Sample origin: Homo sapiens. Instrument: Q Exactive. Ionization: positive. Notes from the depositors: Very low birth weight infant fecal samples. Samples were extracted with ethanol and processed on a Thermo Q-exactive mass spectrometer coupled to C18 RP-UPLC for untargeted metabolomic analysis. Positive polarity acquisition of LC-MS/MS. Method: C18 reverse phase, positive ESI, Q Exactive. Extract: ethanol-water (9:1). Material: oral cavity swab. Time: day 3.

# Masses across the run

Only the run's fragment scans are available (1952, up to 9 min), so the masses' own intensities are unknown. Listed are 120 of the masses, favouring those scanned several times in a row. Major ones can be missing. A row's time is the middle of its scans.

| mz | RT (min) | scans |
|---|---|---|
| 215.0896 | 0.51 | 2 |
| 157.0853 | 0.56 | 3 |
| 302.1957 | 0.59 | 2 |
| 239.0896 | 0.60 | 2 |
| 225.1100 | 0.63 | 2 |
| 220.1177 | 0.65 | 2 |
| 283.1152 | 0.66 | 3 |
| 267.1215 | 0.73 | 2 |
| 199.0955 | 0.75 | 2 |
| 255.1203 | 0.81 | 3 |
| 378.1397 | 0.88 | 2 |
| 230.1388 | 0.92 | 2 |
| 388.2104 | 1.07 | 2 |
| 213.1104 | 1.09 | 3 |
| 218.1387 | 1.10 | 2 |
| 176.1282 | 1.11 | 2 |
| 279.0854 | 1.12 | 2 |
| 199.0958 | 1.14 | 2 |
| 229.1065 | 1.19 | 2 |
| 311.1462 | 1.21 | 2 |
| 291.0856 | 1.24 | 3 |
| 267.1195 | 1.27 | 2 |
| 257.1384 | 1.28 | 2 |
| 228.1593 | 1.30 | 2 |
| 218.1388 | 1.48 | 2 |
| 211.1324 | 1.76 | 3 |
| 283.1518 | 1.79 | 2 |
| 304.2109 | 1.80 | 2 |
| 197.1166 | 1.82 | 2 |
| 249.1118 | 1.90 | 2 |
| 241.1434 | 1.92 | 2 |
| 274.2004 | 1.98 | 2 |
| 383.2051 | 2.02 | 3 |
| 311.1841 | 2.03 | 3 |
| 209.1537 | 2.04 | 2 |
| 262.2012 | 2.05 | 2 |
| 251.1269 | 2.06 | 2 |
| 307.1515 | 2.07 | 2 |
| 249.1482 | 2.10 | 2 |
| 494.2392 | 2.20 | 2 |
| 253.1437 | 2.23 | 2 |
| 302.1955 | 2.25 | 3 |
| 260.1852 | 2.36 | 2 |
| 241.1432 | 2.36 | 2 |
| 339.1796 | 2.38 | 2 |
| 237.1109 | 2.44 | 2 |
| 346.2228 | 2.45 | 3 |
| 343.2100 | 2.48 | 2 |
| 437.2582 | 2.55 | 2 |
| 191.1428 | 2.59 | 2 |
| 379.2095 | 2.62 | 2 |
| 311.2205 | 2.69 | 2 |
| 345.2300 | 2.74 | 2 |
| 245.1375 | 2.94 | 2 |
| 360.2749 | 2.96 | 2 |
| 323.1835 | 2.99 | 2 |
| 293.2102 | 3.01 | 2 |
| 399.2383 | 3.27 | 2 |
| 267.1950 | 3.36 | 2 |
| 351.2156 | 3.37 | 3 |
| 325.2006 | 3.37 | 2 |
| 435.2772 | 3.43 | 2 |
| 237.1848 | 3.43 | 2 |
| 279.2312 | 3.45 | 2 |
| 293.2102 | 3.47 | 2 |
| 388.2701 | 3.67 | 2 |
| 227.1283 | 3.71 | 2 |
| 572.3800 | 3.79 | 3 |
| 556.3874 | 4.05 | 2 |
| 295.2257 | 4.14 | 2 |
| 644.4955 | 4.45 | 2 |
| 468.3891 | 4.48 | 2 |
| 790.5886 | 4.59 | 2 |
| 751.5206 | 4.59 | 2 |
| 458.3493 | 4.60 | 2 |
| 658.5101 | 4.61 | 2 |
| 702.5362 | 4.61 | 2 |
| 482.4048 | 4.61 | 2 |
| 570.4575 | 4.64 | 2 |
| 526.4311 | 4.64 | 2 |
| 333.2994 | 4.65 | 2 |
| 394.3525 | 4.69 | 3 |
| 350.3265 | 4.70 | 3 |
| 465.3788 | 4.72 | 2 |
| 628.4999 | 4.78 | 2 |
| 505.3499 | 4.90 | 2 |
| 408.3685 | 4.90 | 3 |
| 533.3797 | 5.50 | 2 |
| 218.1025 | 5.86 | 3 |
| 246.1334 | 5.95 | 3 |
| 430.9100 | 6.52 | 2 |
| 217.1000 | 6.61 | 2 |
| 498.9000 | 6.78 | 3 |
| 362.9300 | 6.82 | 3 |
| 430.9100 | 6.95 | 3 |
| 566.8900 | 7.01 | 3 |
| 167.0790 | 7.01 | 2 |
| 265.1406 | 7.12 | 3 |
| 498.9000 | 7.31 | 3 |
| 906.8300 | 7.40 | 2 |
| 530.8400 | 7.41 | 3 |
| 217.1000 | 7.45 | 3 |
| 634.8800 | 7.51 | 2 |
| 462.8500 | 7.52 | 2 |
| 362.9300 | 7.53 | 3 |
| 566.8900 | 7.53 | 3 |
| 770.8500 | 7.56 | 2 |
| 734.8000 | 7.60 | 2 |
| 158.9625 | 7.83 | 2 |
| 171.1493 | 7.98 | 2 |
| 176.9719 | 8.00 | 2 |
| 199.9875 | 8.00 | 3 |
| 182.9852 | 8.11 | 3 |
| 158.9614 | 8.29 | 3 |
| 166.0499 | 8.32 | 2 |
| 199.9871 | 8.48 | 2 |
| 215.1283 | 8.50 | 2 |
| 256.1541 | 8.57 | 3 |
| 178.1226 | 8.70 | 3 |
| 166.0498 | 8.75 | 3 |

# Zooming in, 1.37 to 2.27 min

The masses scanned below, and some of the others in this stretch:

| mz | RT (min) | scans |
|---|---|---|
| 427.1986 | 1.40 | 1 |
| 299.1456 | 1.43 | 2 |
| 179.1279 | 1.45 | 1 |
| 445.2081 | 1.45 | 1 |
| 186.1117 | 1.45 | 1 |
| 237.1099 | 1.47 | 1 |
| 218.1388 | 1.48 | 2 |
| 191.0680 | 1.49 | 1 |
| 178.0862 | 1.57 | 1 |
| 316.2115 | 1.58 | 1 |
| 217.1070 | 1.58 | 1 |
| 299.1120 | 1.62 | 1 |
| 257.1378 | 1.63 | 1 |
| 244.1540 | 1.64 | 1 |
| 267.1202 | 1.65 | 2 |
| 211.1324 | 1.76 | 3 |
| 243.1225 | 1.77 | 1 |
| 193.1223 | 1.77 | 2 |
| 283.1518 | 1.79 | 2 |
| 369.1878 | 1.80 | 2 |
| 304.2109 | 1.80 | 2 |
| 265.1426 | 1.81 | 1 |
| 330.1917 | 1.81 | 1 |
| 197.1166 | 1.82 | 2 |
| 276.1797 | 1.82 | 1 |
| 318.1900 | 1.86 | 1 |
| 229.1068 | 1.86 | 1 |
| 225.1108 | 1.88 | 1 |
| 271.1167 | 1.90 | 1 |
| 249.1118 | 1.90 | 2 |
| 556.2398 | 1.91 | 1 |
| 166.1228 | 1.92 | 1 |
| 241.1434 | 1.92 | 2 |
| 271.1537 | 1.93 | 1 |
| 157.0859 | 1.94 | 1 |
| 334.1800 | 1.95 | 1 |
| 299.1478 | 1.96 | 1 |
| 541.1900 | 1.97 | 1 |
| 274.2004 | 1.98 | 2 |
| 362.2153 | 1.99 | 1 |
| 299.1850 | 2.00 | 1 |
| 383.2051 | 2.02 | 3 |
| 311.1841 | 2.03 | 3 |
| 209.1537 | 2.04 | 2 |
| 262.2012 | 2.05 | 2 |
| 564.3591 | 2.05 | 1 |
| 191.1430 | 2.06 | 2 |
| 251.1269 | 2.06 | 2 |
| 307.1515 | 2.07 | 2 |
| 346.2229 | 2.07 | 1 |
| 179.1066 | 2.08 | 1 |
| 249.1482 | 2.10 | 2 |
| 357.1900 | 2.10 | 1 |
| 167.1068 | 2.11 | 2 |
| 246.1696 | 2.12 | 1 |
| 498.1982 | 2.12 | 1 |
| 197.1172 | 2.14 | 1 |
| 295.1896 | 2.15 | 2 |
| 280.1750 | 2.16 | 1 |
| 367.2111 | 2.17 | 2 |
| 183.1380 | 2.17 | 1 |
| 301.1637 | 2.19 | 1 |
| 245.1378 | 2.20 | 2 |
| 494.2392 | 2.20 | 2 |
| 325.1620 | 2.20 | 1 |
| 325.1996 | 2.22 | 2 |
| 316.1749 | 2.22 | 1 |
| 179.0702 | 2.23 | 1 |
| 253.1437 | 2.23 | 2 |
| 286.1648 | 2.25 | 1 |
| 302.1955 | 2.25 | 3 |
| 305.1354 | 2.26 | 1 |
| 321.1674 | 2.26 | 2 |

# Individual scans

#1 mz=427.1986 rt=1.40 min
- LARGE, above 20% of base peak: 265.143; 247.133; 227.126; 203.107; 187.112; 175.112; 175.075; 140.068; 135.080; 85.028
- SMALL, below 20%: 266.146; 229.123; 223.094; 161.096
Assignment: Tentative composition C21H31O9+. This ion alone may not settle the call. (p = 0.81)

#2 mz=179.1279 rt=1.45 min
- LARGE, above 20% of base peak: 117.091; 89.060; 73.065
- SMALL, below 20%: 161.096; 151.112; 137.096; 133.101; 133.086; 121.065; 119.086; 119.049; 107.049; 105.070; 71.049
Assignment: Assigned product ions: 89.060 C4H9O2+, 73.065 C4H9O+. Tentatively 2-[2-(2-Ethoxyethoxy)ethoxy]ethanol, CCOCCOCCOCCO or a related isomer (C8H18O4, [M+H]+). (p = 0.54). Likely class: Organooxygen compounds.
Ranked candidates for C8H18O4 [M+H]+: 2-[2-(2-Ethoxyethoxy)ethoxy]ethanol, CCOCCOCCOCCO, p=0.41 | something else, p=0.59

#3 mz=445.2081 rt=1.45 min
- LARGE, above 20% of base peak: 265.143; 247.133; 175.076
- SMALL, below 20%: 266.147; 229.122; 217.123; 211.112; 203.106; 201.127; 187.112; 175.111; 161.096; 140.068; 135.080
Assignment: Assigned ions: 265.143 C15H21O4+, 247.133 C15H19O3+, 175.076 C11H11O2+. Likely formula C21H32O10 ([M+H]+, ion C21H33O10+). (p = 0.97). Likely class: Prenol lipids.
Ranked candidates for C21H32O10 [M+H]+: dihydrophaseic acid 4-O-glucoside, CC(C=CC1(O)C2(C)COC1(C)CC(OC1OC(CO)C(O)C(O)C1O)C2)=CC(=O)O, p=0.46 | CC1C2(OC3OC(CO)C(O)C(O)C3O)CC34CC(=O)OC3(CC(O)C4C)C1(C)CO2, p=0.05 | something else, p=0.49

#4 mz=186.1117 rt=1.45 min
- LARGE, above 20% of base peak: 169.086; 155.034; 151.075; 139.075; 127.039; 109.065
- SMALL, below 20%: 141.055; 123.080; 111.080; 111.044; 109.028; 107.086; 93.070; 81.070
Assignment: Peaks explained: 169.086 C9H13O3+, 151.075 C9H11O2+, 141.055 C7H9O3+, 139.075 C8H11O2+, 127.039 C6H7O3+, 109.065 C7H9O+. Likely formula C9H12O3 ([M+NH4]+, ion C9H16NO3+). (p = 0.78)

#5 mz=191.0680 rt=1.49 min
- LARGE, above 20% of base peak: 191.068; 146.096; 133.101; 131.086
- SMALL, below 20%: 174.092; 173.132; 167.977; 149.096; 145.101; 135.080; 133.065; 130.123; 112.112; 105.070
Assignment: Comes out with scan 4, and the two masses fit one molecule, C9H12O3, as [M+NH4]+ there and [M+Na]+ here. The ion is then C9H12NaO3+.

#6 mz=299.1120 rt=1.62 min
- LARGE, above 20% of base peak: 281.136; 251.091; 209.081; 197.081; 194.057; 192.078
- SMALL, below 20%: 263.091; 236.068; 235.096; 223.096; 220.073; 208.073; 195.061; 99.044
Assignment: Fragment formulas: 251.091 C13H15O5+, 235.096 C13H15O4+, 223.096 C12H15O4+, 209.081 C11H13O4+, 197.081 C10H13O4+, 99.044 C5H7O2+. Ion formula C14H19O7+; adduct and structure open. (p = 0.98)

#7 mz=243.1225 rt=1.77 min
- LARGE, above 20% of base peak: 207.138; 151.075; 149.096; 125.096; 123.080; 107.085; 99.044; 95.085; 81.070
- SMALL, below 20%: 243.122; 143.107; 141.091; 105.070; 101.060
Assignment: Fragments: 151.075 C9H11O2+, 99.044 C5H7O2+, 95.085 C7H11+. Ion formula C12H19O5+; adduct and structure open. (p = 0.99)

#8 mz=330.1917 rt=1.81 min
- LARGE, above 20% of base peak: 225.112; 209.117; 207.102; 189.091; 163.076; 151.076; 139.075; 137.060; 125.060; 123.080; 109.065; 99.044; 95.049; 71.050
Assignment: Fragments: 151.076 C9H11O2+, 137.060 C8H9O2+, 125.060 C7H9O2+, 109.065 C7H9O+. Likely formula C16H24O6 ([M+NH4]+, ion C16H28NO6+). (p = 0.95).
Ranked candidates for C16H24O6 [M+NH4]+: CC(C)(O)C1CC23OC2C2OC(C)(C)C(O)CC24OC4C3O1, p=0.10 | something else, p=0.90

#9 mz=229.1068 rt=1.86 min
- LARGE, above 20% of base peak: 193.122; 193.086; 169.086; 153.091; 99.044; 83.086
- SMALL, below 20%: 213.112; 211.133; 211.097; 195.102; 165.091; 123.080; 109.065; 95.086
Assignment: Assigned ions: 193.086 C11H13O3+, 153.091 C9H13O2+, 99.044 C5H7O2+, 83.086 C6H11+. Likely formula C11H16O5 ([M+H]+, ion C11H17O5+). (p = 0.75)

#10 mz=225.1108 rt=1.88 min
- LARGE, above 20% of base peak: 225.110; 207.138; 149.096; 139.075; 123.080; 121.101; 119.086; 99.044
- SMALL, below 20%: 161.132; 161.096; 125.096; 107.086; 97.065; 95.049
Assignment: Ion formula C12H17O4+; adduct and structure open. This ion alone may not settle the call. (p = 0.95)

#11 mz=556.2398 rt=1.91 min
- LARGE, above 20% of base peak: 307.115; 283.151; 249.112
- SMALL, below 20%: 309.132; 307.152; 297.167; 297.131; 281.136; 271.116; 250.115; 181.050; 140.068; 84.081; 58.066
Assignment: Assigned product ions: 307.115 C16H19O6+, 249.112 C14H17O4+. Likely formula C26H34O12 ([M+NH4]+, ion C26H38NO12+). (p = 0.88)

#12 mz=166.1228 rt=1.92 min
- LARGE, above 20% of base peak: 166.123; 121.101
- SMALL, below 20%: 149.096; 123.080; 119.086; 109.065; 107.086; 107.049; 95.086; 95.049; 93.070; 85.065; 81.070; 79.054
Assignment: Ion formula C10H16NO+; adduct and structure open. (p = 1.00)

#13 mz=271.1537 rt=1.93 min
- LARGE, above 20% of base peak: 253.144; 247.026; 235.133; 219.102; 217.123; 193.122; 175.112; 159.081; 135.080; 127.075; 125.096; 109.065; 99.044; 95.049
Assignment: Ion formula C14H23O5+; adduct and structure open. This ion alone may not settle the call. (p = 0.98)

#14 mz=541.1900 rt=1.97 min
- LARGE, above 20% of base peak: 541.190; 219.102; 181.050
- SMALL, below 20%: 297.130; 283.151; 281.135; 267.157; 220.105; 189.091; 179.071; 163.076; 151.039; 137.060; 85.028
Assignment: Assigned product ions: 267.157 C13H24NaO4+, 219.102 C13H15O3+, 181.050 C9H9O4+. Likely formula C23H34O13 ([M+Na]+, ion C23H34NaO13+). (p = 0.96)

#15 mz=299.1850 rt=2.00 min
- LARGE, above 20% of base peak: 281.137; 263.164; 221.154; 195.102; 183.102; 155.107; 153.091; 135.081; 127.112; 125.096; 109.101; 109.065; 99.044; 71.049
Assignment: Ion formula C16H27O5+; adduct and structure open. This ion alone may not settle the call. (p = 0.95)

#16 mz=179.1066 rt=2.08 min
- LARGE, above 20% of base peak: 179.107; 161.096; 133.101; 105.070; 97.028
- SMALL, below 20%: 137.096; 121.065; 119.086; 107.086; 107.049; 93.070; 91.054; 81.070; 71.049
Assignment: Fragment formulas: 161.096 C11H13O+, 107.086 C8H11+, 105.070 C8H9+, 97.028 C5H5O2+, 93.070 C7H9+, 81.070 C6H9+. Ion formula C11H15O2+; adduct and structure open. (p = 1.00)

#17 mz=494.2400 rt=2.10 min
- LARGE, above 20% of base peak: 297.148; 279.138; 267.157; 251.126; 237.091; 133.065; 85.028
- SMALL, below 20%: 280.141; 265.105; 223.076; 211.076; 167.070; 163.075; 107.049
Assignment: Fragments: 297.148 C19H21O3+, 251.126 C14H19O4+, 133.065 C9H9O+. Likely formula C25H32O9 ([M+NH4]+, ion C25H36NO9+). (p = 0.95)

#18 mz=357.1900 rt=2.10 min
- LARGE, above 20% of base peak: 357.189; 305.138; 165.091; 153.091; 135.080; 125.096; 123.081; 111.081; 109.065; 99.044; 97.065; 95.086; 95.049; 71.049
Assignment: Fragments: 153.091 C9H13O2+, 99.044 C5H7O2+. Tentative composition C18H29O7+. (p = 0.65)

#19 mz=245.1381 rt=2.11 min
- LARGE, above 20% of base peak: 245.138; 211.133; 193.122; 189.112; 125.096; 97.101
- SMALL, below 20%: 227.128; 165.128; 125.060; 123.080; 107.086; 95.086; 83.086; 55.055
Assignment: Assigned product ions: 189.112 C9H17O4+, 125.060 C7H9O2+, 97.101 C7H13+, 95.086 C7H11+. Ion formula C12H21O5+; adduct and structure open. (p = 1.00)

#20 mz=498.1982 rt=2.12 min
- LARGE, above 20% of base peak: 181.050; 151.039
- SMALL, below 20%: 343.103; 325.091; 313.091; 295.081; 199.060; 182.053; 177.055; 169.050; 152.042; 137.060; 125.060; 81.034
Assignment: Assigned ions: 295.081 C14H15O7+, 181.050 C9H9O4+, 169.050 C8H9O4+, 151.039 C8H7O3+. Likely formula C23H28O11 ([M+NH4]+, ion C23H32NO11+). (p = 0.99) Likely class: Tannins.

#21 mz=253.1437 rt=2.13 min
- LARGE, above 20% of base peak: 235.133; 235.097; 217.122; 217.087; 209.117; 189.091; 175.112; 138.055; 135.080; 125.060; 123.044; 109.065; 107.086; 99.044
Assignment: Ion formula C14H21O4+; adduct and structure open. This scan alone may not settle the call. (p = 0.98)

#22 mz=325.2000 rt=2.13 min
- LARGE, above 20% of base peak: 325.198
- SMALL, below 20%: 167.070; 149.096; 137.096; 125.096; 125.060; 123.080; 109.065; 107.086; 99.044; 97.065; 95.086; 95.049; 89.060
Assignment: Likely formula C18H28O5 ([M+H]+, ion C18H29O5+). This scan alone may not settle the call. (p = 0.79)

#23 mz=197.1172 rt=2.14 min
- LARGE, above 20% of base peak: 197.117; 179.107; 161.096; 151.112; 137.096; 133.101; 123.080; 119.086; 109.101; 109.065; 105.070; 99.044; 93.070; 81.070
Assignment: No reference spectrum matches. No formula scored well. Precursor loses H2O to 179.107, 2 H2O to 161.096, CH2O2 to 151.112, C2H4O2 to 137.096. Fragments with one fitting formula: 119.086 C9H11+, 109.101 C8H13+, 105.070 C8H9+, 93.070 C7H9+, 81.070 C6H9+.

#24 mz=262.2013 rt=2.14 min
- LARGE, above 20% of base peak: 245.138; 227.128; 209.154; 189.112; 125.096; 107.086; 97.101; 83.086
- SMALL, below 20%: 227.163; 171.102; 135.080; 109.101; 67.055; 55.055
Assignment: Fragments: 189.112 C9H17O4+, 97.101 C7H13+. Tentative composition C13H28NO4+. (p = 0.55)

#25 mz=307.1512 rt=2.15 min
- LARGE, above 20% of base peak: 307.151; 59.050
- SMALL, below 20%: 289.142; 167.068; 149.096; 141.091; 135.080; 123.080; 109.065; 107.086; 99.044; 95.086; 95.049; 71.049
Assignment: Assigned product ions: 99.044 C5H7O2+, 59.050 C3H7O+. Likely formula C15H24O5 ([M+Na]+, ion C15H24NaO5+). (p = 0.96)

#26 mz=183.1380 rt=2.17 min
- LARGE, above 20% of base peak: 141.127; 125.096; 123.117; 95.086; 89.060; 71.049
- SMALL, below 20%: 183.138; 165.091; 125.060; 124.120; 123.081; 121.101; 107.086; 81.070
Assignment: Fragments: 123.117 C9H15+, 95.086 C7H11+. Likely formula C11H18O2 ([M+H]+, ion C11H19O2+). (p = 0.81).
Ranked candidates for C11H18O2 [M+H]+: 6-(3-hexenyl)tetrahydro-2H-pyran-2-one, CCC=CCCC1CCCC(=O)O1, p=0.11 | something else, p=0.89

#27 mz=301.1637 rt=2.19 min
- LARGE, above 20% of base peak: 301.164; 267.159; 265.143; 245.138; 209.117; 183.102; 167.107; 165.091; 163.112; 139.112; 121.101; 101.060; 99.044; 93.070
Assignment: Fragment formulas: 245.138 C12H21O5+, 183.102 C10H15O3+, 163.112 C11H15O+, 99.044 C5H7O2+. Ion formula C15H25O6+; adduct and structure open. (p = 0.93)

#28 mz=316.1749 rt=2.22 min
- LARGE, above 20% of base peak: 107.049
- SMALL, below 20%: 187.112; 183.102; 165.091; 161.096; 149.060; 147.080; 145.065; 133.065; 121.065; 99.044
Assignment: Likely formula C15H22O6 ([M+NH4]+, ion C15H26NO6+). This scan alone may not settle the call. (p = 0.88)

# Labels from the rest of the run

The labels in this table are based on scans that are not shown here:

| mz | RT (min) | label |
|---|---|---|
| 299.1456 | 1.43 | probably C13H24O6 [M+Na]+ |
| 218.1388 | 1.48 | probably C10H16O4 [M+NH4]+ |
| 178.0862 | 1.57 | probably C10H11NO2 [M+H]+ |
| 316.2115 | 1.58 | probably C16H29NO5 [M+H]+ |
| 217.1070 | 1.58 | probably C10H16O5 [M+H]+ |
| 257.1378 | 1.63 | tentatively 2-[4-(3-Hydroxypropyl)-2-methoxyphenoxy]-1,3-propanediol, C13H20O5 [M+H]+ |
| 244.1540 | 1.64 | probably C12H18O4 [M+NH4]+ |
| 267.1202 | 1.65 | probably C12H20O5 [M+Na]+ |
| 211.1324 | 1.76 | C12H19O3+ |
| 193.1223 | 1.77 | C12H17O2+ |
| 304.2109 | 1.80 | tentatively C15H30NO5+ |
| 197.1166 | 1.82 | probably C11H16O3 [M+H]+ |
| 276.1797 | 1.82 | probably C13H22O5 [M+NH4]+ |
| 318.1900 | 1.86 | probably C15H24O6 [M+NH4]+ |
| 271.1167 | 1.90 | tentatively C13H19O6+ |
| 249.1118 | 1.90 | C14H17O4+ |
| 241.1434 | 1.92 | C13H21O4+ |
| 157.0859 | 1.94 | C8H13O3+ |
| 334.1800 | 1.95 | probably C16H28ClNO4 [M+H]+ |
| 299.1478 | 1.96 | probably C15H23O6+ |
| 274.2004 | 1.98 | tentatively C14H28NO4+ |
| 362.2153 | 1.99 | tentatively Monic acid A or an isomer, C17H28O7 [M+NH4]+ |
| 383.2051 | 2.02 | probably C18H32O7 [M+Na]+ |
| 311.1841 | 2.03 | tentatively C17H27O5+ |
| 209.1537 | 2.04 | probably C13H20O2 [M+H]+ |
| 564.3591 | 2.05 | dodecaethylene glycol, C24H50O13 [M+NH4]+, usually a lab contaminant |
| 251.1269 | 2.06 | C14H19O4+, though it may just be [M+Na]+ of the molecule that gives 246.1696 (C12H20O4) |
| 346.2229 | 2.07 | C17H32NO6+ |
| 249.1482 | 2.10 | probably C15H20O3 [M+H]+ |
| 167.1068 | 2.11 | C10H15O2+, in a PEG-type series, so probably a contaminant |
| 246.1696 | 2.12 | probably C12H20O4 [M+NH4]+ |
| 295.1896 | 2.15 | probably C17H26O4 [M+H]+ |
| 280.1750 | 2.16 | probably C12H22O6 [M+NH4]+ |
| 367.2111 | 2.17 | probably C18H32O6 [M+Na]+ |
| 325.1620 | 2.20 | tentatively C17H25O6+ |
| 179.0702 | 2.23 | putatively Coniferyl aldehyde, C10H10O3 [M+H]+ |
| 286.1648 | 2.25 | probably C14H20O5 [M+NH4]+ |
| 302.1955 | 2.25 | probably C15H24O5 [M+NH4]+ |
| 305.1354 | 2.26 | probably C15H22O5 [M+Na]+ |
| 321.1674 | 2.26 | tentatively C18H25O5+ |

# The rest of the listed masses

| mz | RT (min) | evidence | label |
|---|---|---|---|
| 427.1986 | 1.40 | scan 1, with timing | probably [M+H-H2O]+ of the molecule that gives 445.2081 (C21H32O10) |
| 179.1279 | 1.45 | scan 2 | tentatively 2-[2-(2-Ethoxyethoxy)ethoxy]ethanol or an isomer, C8H18O4 [M+H]+, usually a lab contaminant |
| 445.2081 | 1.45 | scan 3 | probably C21H32O10 [M+H]+ |
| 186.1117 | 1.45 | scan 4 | probably C9H12O3 [M+NH4]+ |
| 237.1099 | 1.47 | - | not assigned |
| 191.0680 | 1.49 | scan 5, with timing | probably [M+Na]+ of the molecule that gives 186.1117 (C9H12O3) |
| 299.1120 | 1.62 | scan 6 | C14H19O7+ |
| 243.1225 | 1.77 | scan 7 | C12H19O5+ |
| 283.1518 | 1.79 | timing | probably [M+H-H2O]+ of the molecule that gives 318.1900 (C15H24O6) |
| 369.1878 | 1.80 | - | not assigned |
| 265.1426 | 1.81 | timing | probably [M+H-2H2O]+ of the molecule that gives 318.1900 (C15H24O6) |
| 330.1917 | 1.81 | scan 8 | probably C16H24O6 [M+NH4]+ |
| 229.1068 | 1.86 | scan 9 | probably C11H16O5 [M+H]+ |
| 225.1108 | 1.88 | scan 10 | probably C12H17O4+ |
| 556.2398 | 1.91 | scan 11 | probably C26H34O12 [M+NH4]+ |
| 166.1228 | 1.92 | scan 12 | C10H16NO+ |
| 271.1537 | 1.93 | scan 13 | probably C14H23O5+ |
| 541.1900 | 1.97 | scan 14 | probably C23H34O13 [M+Na]+ |
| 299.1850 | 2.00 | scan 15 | probably C16H27O5+ |
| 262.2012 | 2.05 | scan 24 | tentatively C13H28NO4+ |
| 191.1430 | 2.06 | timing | probably [M+H-H2O]+ of the molecule that gives 209.1537 (C13H20O2) |
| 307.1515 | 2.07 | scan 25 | probably C15H24O5 [M+Na]+ |
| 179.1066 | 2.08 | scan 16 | C11H15O2+ |
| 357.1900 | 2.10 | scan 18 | tentatively C18H29O7+ |
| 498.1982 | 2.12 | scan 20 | probably C23H28O11 [M+NH4]+ |
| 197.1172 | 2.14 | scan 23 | not assigned |
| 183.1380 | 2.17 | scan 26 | probably C11H18O2 [M+H]+ |
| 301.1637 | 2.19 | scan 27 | C15H25O6+ |
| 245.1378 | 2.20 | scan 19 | C12H21O5+ |
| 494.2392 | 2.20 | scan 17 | probably C25H32O9 [M+NH4]+ |
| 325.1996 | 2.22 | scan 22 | probably C18H28O5 [M+H]+ |
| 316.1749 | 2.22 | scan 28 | probably C15H22O6 [M+NH4]+ |
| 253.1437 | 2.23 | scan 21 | probably C14H21O4+ |

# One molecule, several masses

- At 1.45 min, 2 masses probably come from one molecule, C21H32O10: 445.2081 [M+H]+ and 427.1986 [M+H-H2O]+.
- At 1.45 min, 2 masses probably come from one molecule, C9H12O3: 186.1117 [M+NH4]+ and 191.0680 [M+Na]+.
- At 1.86 min, 3 masses probably come from one molecule, C15H24O6: 318.1900 [M+NH4]+, 283.1518 [M+H-H2O]+ and 265.1426 [M+H-2H2O]+.
- At 2.04 min, 2 masses probably come from one molecule, C13H20O2: 209.1537 [M+H]+ and 191.1430 [M+H-H2O]+.